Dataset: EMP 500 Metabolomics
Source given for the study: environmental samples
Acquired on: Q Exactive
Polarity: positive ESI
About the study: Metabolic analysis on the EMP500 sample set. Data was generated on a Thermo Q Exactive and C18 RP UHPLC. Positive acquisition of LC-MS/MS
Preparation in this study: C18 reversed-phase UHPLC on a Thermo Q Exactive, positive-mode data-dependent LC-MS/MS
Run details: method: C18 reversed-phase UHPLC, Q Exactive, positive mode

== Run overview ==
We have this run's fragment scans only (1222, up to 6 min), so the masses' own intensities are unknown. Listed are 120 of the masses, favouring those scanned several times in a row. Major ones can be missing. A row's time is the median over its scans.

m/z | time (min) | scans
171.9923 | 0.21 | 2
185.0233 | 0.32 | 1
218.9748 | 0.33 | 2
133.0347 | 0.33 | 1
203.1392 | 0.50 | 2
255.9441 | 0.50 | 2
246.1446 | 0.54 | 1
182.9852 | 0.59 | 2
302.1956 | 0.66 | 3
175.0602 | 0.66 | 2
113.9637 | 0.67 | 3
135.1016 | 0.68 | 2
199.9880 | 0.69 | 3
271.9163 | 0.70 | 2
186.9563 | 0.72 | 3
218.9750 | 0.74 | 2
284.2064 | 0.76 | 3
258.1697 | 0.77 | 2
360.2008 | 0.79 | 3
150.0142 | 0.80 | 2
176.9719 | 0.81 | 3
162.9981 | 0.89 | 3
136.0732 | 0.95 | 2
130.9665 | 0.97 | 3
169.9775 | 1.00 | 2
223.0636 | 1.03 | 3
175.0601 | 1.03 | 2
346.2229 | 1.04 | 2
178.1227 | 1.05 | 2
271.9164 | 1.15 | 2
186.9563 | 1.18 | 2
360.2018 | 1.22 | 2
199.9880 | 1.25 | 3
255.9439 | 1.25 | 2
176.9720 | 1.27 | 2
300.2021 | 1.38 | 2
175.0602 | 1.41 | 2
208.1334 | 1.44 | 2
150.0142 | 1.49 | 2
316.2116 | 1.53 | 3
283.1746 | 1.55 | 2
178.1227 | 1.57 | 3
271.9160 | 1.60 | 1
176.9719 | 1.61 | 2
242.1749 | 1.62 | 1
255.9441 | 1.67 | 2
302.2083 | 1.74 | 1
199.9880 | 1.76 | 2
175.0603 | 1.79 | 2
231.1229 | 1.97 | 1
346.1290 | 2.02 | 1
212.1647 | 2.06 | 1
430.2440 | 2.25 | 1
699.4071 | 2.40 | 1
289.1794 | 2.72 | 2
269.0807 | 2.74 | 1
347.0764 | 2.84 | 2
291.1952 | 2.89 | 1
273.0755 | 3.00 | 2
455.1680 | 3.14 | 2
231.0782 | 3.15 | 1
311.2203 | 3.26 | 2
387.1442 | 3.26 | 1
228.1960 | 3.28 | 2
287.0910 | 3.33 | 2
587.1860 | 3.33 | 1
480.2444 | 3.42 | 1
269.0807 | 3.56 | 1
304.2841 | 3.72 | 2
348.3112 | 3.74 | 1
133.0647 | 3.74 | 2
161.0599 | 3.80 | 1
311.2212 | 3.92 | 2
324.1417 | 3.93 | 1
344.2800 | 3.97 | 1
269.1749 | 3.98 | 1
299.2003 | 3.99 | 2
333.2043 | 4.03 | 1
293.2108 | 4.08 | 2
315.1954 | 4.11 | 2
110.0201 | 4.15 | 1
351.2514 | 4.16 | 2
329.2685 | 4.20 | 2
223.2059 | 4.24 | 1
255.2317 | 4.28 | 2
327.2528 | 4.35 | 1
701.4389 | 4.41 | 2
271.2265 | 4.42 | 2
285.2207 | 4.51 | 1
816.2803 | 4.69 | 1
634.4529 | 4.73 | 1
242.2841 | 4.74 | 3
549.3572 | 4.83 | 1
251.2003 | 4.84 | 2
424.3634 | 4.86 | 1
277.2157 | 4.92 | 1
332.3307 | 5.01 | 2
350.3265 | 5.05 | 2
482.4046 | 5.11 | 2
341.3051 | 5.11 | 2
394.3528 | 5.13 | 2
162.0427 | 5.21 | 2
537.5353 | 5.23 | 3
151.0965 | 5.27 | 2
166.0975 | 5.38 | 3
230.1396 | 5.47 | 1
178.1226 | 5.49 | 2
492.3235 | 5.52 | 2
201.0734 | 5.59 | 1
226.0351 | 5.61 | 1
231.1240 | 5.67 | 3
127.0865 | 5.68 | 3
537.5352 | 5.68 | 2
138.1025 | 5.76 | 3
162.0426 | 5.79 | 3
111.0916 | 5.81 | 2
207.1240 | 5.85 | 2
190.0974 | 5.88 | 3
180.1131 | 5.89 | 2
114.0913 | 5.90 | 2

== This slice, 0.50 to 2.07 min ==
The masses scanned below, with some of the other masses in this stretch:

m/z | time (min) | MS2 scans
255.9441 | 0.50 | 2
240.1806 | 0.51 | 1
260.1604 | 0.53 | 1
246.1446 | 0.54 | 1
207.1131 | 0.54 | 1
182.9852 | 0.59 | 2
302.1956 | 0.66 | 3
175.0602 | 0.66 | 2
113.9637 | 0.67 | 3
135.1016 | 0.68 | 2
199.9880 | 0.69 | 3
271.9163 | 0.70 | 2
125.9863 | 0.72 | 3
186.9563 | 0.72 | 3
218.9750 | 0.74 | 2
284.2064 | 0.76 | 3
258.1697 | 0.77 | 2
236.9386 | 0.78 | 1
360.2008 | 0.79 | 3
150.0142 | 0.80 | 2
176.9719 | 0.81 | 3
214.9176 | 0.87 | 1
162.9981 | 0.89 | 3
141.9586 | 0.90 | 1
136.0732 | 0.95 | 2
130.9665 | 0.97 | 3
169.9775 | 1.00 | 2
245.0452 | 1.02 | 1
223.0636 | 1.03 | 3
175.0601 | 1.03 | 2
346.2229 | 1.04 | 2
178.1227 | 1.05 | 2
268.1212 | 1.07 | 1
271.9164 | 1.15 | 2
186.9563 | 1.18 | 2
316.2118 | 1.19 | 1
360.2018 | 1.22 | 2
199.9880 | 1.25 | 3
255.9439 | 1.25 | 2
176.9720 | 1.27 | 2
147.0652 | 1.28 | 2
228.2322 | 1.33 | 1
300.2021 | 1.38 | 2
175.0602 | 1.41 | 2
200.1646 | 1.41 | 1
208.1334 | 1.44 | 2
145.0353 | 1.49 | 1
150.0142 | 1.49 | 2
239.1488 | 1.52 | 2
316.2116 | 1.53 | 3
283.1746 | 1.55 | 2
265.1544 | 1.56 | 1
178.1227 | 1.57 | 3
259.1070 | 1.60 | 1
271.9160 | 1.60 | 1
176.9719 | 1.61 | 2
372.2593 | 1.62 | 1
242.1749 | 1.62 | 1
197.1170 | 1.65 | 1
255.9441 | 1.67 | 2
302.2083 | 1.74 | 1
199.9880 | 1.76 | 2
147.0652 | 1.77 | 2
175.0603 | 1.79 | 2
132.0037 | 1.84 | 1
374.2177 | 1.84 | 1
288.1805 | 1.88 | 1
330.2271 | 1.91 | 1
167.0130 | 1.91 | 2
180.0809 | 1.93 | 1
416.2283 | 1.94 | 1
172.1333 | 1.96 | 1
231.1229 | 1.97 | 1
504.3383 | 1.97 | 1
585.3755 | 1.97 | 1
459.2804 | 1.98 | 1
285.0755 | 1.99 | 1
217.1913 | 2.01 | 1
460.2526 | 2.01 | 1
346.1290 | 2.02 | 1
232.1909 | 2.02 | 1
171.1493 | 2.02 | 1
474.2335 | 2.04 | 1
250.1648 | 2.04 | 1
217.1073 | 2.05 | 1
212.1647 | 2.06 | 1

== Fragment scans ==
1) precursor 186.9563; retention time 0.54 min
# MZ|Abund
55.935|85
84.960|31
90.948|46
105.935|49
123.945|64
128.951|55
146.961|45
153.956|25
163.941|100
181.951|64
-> Likely inorganic or metal-containing ion.

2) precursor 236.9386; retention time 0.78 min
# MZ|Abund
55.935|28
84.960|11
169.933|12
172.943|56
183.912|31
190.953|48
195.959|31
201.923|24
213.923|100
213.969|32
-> Likely inorganic or metal-containing ion.

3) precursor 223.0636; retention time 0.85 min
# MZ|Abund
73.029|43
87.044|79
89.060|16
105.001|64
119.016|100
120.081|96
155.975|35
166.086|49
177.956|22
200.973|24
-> Small ions: 120.081 C8H10N+, 89.060 C4H9O2+, 87.044 C4H7O2+, 73.029 C3H5O2+. Possible markers: 120.081 (phenylalanine immonium), 89.060 (polyethylene glycol unit).

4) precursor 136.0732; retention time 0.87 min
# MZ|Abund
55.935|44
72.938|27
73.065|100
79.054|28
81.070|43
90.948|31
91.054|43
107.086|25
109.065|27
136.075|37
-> Composition C6H11NNaO+; not identified further. This ion alone may not settle the call.

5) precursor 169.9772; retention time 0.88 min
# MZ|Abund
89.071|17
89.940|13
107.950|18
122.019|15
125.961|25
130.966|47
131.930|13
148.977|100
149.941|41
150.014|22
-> Likely inorganic or metal-containing ion.

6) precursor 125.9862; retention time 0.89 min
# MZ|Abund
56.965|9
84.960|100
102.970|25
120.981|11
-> Reads as calcium adduct ion (CaC3H4NO2+).

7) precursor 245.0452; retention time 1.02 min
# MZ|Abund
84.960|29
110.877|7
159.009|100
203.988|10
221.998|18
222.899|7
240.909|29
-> C8H14NaO5S+; most likely C8H14O5S as [M+Na]+. No structure assigned. This ion alone may not settle the call.
Peak assignments:
m/z 159.009 C4H8NaO3S+ (loss of C4H6O2)

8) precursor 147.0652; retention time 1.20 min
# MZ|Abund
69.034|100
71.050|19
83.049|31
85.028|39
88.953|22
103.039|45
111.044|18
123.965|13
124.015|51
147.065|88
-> Composition C6H11O4+; not identified further.
Ranked candidates:
Isosorbide, OC1COC2C(O)COC12 as [M+H]+ (21%)
1,5-anhydro-glucitol, OCC1OCC(O)C(O)C1O as [M+H-H2O]+ (8%)
Arabino-2-deoxyhexose, OCC1OC(O)CC(O)C1O as [M+H-H2O]+ (7%)
2-[(1R)-1,2-dihydroxyethyl]oxolane-3,4-diol, OCC(O)C1OCC(O)C1O as [M+H-H2O]+ (5%)
5-[(1R)-1,2-dihydroxyethyl]oxolane-2,4-diol, OCC(O)C1OC(O)CC1O as [M+H-H2O]+ (3%)
not listed (56%)
Peak assignments:
m/z 69.034 C4H5O+ (loss of C2H6O3)
m/z 71.050 C4H7O+ (loss of C2H4O3)
m/z 83.049 C5H7O+ (loss of CH2O2 + H2O)
m/z 85.028 C4H5O2+ (loss of C2H6O2)
m/z 103.039 C4H7O3+ (loss of C2H4O)
m/z 111.044 C6H7O2+ (loss of 2 H2O)
m/z 147.065 C6H11O4+ (precursor)

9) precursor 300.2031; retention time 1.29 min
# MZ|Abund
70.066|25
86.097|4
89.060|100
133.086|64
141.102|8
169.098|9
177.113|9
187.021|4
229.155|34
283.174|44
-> Composition C12H30NO7+; not identified further.
Peak assignments:
m/z 89.060 C4H9O2+
m/z 133.086 C6H13O3+
m/z 283.174 C12H27O7+ (loss of NH3)

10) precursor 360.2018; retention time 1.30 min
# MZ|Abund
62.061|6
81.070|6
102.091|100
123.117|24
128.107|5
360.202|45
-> Composition C17H30NO7+; not identified further.
Peak assignments:
m/z 62.061 C2H8NO+
m/z 81.070 C6H9+
m/z 102.091 C5H12NO+
m/z 123.117 C9H15+
m/z 128.107 C7H14NO+
m/z 360.202 C17H30NO7+ (precursor)

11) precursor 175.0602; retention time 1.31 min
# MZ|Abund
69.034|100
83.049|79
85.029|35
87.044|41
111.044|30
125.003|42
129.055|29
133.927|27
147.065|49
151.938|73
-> Composition C7H11O5+; not identified further.
Ranked candidates:
O=COC1COC2C(O)COC12 as [M+H]+ (29%)
O=COC(CO)C1OCC(O)C1O as [M+H-H2O]+ (6%)
[2-(3,4-dihydroxyoxolan-2-yl)-2-hydroxyethyl] formate, O=COCC(O)C1OCC(O)C1O as [M+H-H2O]+ (3%)
not listed (62%)
Peak assignments:
m/z 69.034 C4H5O+
m/z 83.049 C5H7O+ (loss of C2H4O4)
m/z 85.029 C4H5O2+ (loss of C3H6O3)
m/z 87.044 C4H7O2+ (loss of C3H4O3)
m/z 111.044 C6H7O2+ (loss of CH2O2 + H2O)
m/z 129.055 C6H9O3+ (loss of CH2O2)
m/z 147.065 C6H11O4+ (loss of CO)

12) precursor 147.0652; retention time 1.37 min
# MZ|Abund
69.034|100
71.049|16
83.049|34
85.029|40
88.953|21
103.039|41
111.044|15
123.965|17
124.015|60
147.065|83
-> Composition C6H11O4+; not identified further. May be an in-source fragment.
Peak assignments:
m/z 69.034 C4H5O+ (loss of C2H6O3)
m/z 71.049 C4H7O+ (loss of C2H4O3)
m/z 83.049 C5H7O+ (loss of CH2O2 + H2O)
m/z 85.029 C4H5O2+ (loss of C2H6O2)
m/z 103.039 C4H7O3+ (loss of C2H4O)
m/z 111.044 C6H7O2+ (loss of 2 H2O)
m/z 147.065 C6H11O4+ (precursor)

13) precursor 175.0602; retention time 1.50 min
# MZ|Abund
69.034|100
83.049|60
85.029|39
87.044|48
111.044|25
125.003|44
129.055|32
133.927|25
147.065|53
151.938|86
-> Composition C7H11O5+; not identified further.
Ranked candidates:
O=COC1COC2C(O)COC12 as [M+H]+ (29%)
O=COC(CO)C1OCC(O)C1O as [M+H-H2O]+ (6%)
[2-(3,4-dihydroxyoxolan-2-yl)-2-hydroxyethyl] formate, O=COCC(O)C1OCC(O)C1O as [M+H-H2O]+ (3%)
not listed (62%)
Peak assignments:
m/z 69.034 C4H5O+
m/z 83.049 C5H7O+ (loss of C2H4O4)
m/z 85.029 C4H5O2+ (loss of C3H6O3)
m/z 87.044 C4H7O2+ (loss of C3H4O3)
m/z 111.044 C6H7O2+ (loss of CH2O2 + H2O)
m/z 129.055 C6H9O3+ (loss of CH2O2)
m/z 147.065 C6H11O4+ (loss of CO)

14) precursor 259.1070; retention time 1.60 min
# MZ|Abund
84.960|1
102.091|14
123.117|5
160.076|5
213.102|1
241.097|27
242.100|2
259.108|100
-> Tentative composition C14H15N2O3+.
Peak assignments:
m/z 160.076 C10H10NO+ (loss of C4H5NO2)
m/z 241.097 C14H13N2O2+ (loss of H2O)
m/z 259.108 C14H15N2O3+ (precursor)

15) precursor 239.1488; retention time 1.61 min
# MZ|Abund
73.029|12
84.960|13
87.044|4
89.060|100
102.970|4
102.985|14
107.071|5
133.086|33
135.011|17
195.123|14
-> Composition C10H23O6+; not identified further. Class: Organooxygen compounds. May be an in-source fragment.
Peak assignments:
m/z 73.029 C3H5O2+
m/z 89.060 C4H9O2+
m/z 107.071 C4H11O3+
m/z 133.086 C6H13O3+
m/z 195.123 C8H19O5+ (loss of C2H4O)

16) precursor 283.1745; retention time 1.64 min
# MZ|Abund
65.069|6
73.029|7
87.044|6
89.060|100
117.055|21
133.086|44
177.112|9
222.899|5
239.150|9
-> Hexaethylene glycol, C12H26O7, [M+H]+, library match (level 2). SMILES C(COCCOCCOCCOCCO)OCCO.
Peak assignments:
m/z 87.044 C4H7O2+
m/z 89.060 C4H9O2+ (piece *CCOCCO)
m/z 133.086 C6H13O3+ (piece *CCOCCOCCO)
m/z 177.112 C8H17O4+ (piece *CCOCCOCCOCCO)
m/z 239.150 C10H23O6+ (loss of C2H4O)

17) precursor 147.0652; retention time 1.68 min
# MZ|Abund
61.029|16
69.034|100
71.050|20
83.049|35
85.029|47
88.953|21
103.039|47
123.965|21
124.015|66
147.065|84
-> Composition C6H11O4+; not identified further. May be an in-source fragment.
Peak assignments:
m/z 61.029 C2H5O2+ (loss of C4H6O2)
m/z 69.034 C4H5O+ (loss of C2H6O3)
m/z 71.050 C4H7O+ (loss of C2H4O3)
m/z 83.049 C5H7O+ (loss of CH2O2 + H2O)
m/z 85.029 C4H5O2+ (loss of C2H6O2)
m/z 103.039 C4H7O3+ (loss of C2H4O)
m/z 147.065 C6H11O4+ (precursor)

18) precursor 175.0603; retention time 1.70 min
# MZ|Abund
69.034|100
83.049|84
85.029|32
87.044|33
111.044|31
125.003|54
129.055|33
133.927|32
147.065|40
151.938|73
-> Composition C7H11O5+; not identified further.
Ranked candidates:
O=COC1COC2C(O)COC12 as [M+H]+ (29%)
O=COC(CO)C1OCC(O)C1O as [M+H-H2O]+ (6%)
[2-(3,4-dihydroxyoxolan-2-yl)-2-hydroxyethyl] formate, O=COCC(O)C1OCC(O)C1O as [M+H-H2O]+ (3%)
not listed (62%)
Peak assignments:
m/z 69.034 C4H5O+
m/z 83.049 C5H7O+ (loss of C2H4O4)
m/z 85.029 C4H5O2+ (loss of C3H6O3)
m/z 87.044 C4H7O2+ (loss of C3H4O3)
m/z 111.044 C6H7O2+ (loss of CH2O2 + H2O)
m/z 129.055 C6H9O3+ (loss of CH2O2)
m/z 147.065 C6H11O4+ (loss of CO)

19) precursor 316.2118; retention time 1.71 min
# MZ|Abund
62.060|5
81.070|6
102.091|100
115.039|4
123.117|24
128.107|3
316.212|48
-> C16H30NO5+; most likely C16H29NO5 as [M+H]+. No structure assigned.
Ranked candidates for C16H29NO5 [M+H]+:
COC(=O)CCC(=O)OCCN1C(C)(C)CC(O)CC1(C)C (11%)
CC1(C)CC(OC(=O)CCCC(=O)O)CC(C)(C)N1CCO (in silico) (3%)
COC(=O)CCC(=O)OC1CC(C)(C)N(CCO)C(C)(C)C1 (in silico) (3%)
not listed (83%)
Peak assignments:
m/z 62.060 C2H8NO+
m/z 81.070 C6H9+
m/z 102.091 C5H12NO+
m/z 115.039 C5H7O3+
m/z 123.117 C9H15+
m/z 316.212 C16H30NO5+ (precursor)

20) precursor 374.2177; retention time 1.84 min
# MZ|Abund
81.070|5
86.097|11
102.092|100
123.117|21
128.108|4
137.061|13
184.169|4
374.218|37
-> Level 4: C18H32NO7+.
Peak assignments:
m/z 81.070 C6H9+
m/z 123.117 C9H15+
m/z 137.061 C8H9O2+
m/z 374.218 C18H32NO7+ (precursor)

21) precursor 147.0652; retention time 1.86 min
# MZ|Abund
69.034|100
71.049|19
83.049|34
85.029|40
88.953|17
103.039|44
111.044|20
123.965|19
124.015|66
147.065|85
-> Composition C6H11O4+; not identified further. May be an in-source fragment.
Peak assignments:
m/z 69.034 C4H5O+ (loss of C2H6O3)
m/z 71.049 C4H7O+ (loss of C2H4O3)
m/z 83.049 C5H7O+ (loss of CH2O2 + H2O)
m/z 85.029 C4H5O2+ (loss of C2H6O2)
m/z 103.039 C4H7O3+ (loss of C2H4O)
m/z 111.044 C6H7O2+ (loss of 2 H2O)
m/z 147.065 C6H11O4+ (precursor)

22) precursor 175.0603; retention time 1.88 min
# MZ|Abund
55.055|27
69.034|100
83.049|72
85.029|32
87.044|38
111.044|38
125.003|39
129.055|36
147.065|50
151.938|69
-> Composition C7H11O5+; not identified further.
Ranked candidates:
O=COC1COC2C(O)COC12 as [M+H]+ (29%)
O=COC(CO)C1OCC(O)C1O as [M+H-H2O]+ (6%)
[2-(3,4-dihydroxyoxolan-2-yl)-2-hydroxyethyl] formate, O=COCC(O)C1OCC(O)C1O as [M+H-H2O]+ (3%)
not listed (62%)
Peak assignments:
m/z 55.055 C4H7+
m/z 69.034 C4H5O+
m/z 83.049 C5H7O+ (loss of C2H4O4)
m/z 85.029 C4H5O2+ (loss of C3H6O3)
m/z 87.044 C4H7O2+ (loss of C3H4O3)
m/z 111.044 C6H7O2+ (loss of CH2O2 + H2O)
m/z 129.055 C6H9O3+ (loss of CH2O2)
m/z 147.065 C6H11O4+ (loss of CO)

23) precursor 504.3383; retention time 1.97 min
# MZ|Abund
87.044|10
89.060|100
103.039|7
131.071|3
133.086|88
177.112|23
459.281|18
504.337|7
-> Tentatively CCOCCOCCOCCOCCOCCOCCOCCOCCOCCOCCO (C22H46O11, [M+NH4]+). Class: Organooxygen compounds.
Ranked candidates for C22H46O11 [M+NH4]+:
CCOCCOCCOCCOCCOCCOCCOCCOCCOCCOCCO (64%)
OCCOCCOCCOCCOCCCCOCCOCCOCCOCCOCCO (3%)
not listed (33%)
Peak assignments:
m/z 87.044 C4H7O2+
m/z 89.060 C4H9O2+
m/z 103.039 C4H7O3+
m/z 133.086 C6H13O3+
m/z 177.112 C8H17O4+
m/z 459.281 C20H43O11+ (loss of C2H7N)
m/z 504.337 C22H50NO11+ (precursor)

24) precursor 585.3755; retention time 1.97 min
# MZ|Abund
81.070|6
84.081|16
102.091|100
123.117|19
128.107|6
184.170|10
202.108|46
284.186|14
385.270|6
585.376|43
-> Tentative composition C30H53N2O9+.
Ranked candidates for C30H52N2O9 [M+H]+:
CC1(C)CC(OC(=O)CCC(=O)OC2CC(C)(C)N(CCOC(=O)CCC(=O)O)C(C)(C)C2)CC(C)(C)N1CCO (in silico) (10%)
not listed (90%)
Peak assignments:
m/z 81.070 C6H9+
m/z 84.081 C5H10N+
m/z 102.091 C5H12NO+
m/z 123.117 C9H15+
m/z 128.107 C7H14NO+
m/z 184.170 C11H22NO+
m/z 202.108 C9H16NO4+
m/z 284.186 C15H26NO4+
m/z 385.270 C20H37N2O5+
m/z 585.376 C30H53N2O9+ (precursor)

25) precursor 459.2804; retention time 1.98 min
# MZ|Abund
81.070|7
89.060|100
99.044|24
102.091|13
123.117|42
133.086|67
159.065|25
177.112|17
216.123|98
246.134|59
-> [M+H]+ of C20H42O11, probably decaethylene glycol, OCCOCCOCCOCCOCCOCCOCCOCCOCCOCCO.
Ranked candidates for C20H42O11 [M+H]+:
decaethylene glycol, OCCOCCOCCOCCOCCOCCOCCOCCOCCOCCO (75%)
not listed (25%)
Peak assignments:
m/z 81.070 C6H9+
m/z 89.060 C4H9O2+ (piece *CCOCCO)
m/z 99.044 C5H7O2+
m/z 123.117 C9H15+
m/z 133.086 C6H13O3+ (piece *CCOCCOCCO)
m/z 159.065 C7H11O4+
m/z 177.112 C8H17O4+ (piece *CCOCCOCCOCCO)

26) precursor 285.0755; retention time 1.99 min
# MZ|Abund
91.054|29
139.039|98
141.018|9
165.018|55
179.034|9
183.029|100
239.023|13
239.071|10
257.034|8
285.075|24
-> The ion is best explained as C16H13O5+.
Peak assignments:
m/z 91.054 C7H7+
m/z 139.039 C7H7O3+
m/z 141.018 C6H5O4+
m/z 165.018 C8H5O4+
m/z 179.034 C9H7O4+
m/z 183.029 C8H7O5+
m/z 239.071 C15H11O3+ (loss of CH2O2)
m/z 285.075 C16H13O5+ (precursor)

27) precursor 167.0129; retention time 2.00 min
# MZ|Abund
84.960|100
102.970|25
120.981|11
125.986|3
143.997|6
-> Likely inorganic or metal-containing ion.

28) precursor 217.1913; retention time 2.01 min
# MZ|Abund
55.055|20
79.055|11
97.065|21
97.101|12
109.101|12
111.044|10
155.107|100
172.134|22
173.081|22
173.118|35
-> Mass differences fit C2H7N to 172.134. Small ions: 172.134 C9H18NO2+, 109.101 C8H13+, 97.101 C7H13+, 55.055 C4H7+.

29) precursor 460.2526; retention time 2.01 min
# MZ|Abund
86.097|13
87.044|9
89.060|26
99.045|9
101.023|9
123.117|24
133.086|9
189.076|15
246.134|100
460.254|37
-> C22H38NO9+; most likely C22H37NO9 as [M+H]+. No structure assigned. This scan alone may not settle the call.
Ranked candidates for C22H37NO9 [M+H]+:
COC(=O)CCC(=O)OC1CC(C)(C)N(CCOC(=O)CCC(=O)OCCO)C(C)(C)C1 (in silico) (15%)
not listed (85%)
Peak assignments:
m/z 86.097 C5H12N+
m/z 87.044 C4H7O2+
m/z 89.060 C4H9O2+
m/z 99.045 C5H7O2+
m/z 101.023 C4H5O3+
m/z 123.117 C9H15+
m/z 133.086 C6H13O3+
m/z 189.076 C8H13O5+
m/z 246.134 C11H20NO5+
m/z 460.254 C22H38NO9+ (precursor)

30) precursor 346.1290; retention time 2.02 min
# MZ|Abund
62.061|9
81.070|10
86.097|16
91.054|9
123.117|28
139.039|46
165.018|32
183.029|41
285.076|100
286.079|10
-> C18H20NO6+; most likely C18H19NO6 as [M+H]+. No structure assigned.
Ranked candidates for C18H19NO6 [M+H]+:
O=C1CC(c2ccc(O)cc2)Oc2cc(O)c(CNCCO)c(O)c21 (in silico) (19%)
not listed (81%)
Peak assignments:
m/z 62.061 C2H8NO+
m/z 81.070 C6H9+
m/z 86.097 C5H12N+
m/z 91.054 C7H7+
m/z 123.117 C9H15+
m/z 139.039 C7H7O3+
m/z 165.018 C8H5O4+
m/z 183.029 C8H7O5+
m/z 285.076 C16H13O5+ (loss of C2H7NO)

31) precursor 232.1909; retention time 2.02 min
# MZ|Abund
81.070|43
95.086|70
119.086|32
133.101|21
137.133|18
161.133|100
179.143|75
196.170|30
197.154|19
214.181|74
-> Composition C12H26NO3+; not identified further.
Peak assignments:
m/z 81.070 C6H9+
m/z 95.086 C7H11+
m/z 119.086 C9H11+
m/z 133.101 C10H13+
m/z 137.133 C10H17+
m/z 161.133 C12H17+
m/z 179.143 C12H19O+ (loss of 2 H2O + NH3)
m/z 196.170 C12H22NO+ (loss of 2 H2O)
m/z 197.154 C12H21O2+ (loss of H2O + NH3)
m/z 214.181 C12H24NO2+ (loss of H2O)

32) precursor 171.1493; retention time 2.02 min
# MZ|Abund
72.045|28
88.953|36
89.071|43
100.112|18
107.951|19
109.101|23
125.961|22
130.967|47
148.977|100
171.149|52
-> Tentative composition C9H19N2O+. Much of the strong signal is not assigned to this ion.

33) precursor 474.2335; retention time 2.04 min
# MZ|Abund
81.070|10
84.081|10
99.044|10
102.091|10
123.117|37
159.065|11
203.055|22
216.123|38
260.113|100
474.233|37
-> Tentative composition C22H36NO10+.
Peak assignments:
m/z 81.070 C6H9+
m/z 84.081 C5H10N+
m/z 99.044 C5H7O2+
m/z 102.091 C5H12NO+
m/z 123.117 C9H15+
m/z 159.065 C7H11O4+
m/z 203.055 C8H11O6+
m/z 216.123 C10H18NO4+
m/z 260.113 C11H18NO6+
m/z 474.233 C22H36NO10+ (precursor)

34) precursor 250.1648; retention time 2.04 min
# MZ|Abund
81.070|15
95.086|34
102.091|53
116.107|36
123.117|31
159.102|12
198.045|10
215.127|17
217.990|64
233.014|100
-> Composition C11H24NO5+; not identified further. This scan alone may not settle the call.
Peak assignments:
m/z 81.070 C6H9+
m/z 95.086 C7H11+
m/z 123.117 C9H15+
m/z 159.102 C8H15O3+ (loss of C3H9NO2)
m/z 215.127 C11H19O4+ (loss of H2O + NH3)

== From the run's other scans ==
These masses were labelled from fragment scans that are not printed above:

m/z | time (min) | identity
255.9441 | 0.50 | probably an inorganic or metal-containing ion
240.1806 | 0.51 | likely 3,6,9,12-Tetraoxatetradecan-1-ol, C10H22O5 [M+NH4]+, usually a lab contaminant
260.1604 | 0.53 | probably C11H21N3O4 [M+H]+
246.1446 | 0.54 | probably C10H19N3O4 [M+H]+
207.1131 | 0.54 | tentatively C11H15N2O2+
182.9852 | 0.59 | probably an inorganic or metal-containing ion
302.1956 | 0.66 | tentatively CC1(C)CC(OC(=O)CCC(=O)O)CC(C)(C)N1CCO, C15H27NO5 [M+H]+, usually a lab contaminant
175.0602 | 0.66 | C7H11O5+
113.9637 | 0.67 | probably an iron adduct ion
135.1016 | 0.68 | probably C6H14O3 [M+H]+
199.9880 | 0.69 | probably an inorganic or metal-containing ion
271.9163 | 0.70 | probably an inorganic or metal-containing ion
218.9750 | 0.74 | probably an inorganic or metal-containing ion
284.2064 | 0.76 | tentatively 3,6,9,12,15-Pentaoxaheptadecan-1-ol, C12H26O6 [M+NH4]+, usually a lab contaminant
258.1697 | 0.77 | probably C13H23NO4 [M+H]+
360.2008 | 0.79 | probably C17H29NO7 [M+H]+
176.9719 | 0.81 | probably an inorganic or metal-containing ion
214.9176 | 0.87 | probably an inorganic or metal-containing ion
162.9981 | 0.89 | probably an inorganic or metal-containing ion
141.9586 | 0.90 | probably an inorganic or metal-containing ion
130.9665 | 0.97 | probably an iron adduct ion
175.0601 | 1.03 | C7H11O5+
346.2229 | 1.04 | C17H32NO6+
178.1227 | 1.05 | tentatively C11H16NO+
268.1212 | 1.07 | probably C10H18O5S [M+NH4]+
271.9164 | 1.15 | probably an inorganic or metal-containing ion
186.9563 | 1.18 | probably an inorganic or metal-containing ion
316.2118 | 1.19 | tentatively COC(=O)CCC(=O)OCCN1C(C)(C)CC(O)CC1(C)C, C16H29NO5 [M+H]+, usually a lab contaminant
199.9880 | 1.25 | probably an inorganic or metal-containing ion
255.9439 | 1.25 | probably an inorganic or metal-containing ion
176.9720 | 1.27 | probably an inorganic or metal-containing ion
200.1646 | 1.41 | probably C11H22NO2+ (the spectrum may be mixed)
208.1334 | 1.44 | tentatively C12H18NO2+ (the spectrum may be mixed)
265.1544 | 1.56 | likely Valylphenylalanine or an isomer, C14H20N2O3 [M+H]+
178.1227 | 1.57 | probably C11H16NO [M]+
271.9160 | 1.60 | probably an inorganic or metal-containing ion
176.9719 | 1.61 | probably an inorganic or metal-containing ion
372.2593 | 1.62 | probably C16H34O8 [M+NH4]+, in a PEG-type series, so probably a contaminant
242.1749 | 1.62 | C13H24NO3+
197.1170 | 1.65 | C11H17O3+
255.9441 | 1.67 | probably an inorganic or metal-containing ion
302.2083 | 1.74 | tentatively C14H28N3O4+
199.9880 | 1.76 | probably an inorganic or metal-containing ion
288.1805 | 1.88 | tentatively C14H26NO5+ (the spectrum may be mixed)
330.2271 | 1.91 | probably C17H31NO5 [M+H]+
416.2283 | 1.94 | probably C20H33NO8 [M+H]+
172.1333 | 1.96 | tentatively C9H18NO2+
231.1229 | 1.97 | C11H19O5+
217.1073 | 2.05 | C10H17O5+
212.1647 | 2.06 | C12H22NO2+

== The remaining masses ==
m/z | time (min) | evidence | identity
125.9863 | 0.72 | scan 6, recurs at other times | probably a calcium adduct ion (perhaps background, or a peak's tail)
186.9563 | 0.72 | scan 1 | probably an inorganic or metal-containing ion
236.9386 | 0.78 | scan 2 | probably an inorganic or metal-containing ion
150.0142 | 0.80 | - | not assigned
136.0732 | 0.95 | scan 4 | probably C6H11NNaO+
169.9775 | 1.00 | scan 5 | probably an inorganic or metal-containing ion
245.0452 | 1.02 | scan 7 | probably C8H14O5S [M+Na]+
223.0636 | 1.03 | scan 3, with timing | probably [M+H]+ of the molecule that gives 245.0452 (C8H14O5S)
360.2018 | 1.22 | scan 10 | C17H30NO7+
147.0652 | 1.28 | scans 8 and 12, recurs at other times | C6H11O4+ (perhaps background, or a peak's tail)
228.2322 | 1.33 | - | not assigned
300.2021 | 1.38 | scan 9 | C12H30NO7+
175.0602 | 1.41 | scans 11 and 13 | C7H11O5+
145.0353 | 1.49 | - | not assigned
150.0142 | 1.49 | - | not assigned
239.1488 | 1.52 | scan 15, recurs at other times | C10H23O6+ (perhaps background, or a peak's tail)
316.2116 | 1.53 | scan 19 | probably C16H29NO5 [M+H]+
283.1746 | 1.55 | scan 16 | putatively Hexaethylene glycol, C12H26O7 [M+H]+, usually a lab contaminant
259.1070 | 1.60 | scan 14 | tentatively C14H15N2O3+
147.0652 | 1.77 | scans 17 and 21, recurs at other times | C6H11O4+ (perhaps background, or a peak's tail)
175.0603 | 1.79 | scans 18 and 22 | C7H11O5+
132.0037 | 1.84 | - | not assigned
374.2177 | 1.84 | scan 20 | C18H32NO7+
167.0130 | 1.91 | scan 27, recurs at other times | probably an inorganic or metal-containing ion (perhaps background, or a peak's tail)
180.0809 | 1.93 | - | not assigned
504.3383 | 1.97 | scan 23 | tentatively CCOCCOCCOCCOCCOCCOCCOCCOCCOCCOCCO, C22H46O11 [M+NH4]+, usually a lab contaminant
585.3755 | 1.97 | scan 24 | tentatively C30H53N2O9+
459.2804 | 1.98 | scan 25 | likely decaethylene glycol, C20H42O11 [M+H]+, usually a lab contaminant
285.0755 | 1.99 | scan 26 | C16H13O5+
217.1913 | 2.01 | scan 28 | not assigned
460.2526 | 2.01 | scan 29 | probably C22H37NO9 [M+H]+
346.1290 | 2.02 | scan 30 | probably C18H19NO6 [M+H]+
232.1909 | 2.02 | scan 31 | C12H26NO3+
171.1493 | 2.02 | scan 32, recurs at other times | tentatively C9H19N2O+ (the spectrum may be mixed) (perhaps background, or a peak's tail)
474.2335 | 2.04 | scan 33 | tentatively C22H36NO10+
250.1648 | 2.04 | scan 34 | probably C11H24NO5+

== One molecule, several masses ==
- At 1.02 min, 2 masses probably come from one molecule, C8H14O5S: 245.0452 [M+Na]+ and 223.0636 [M+H]+.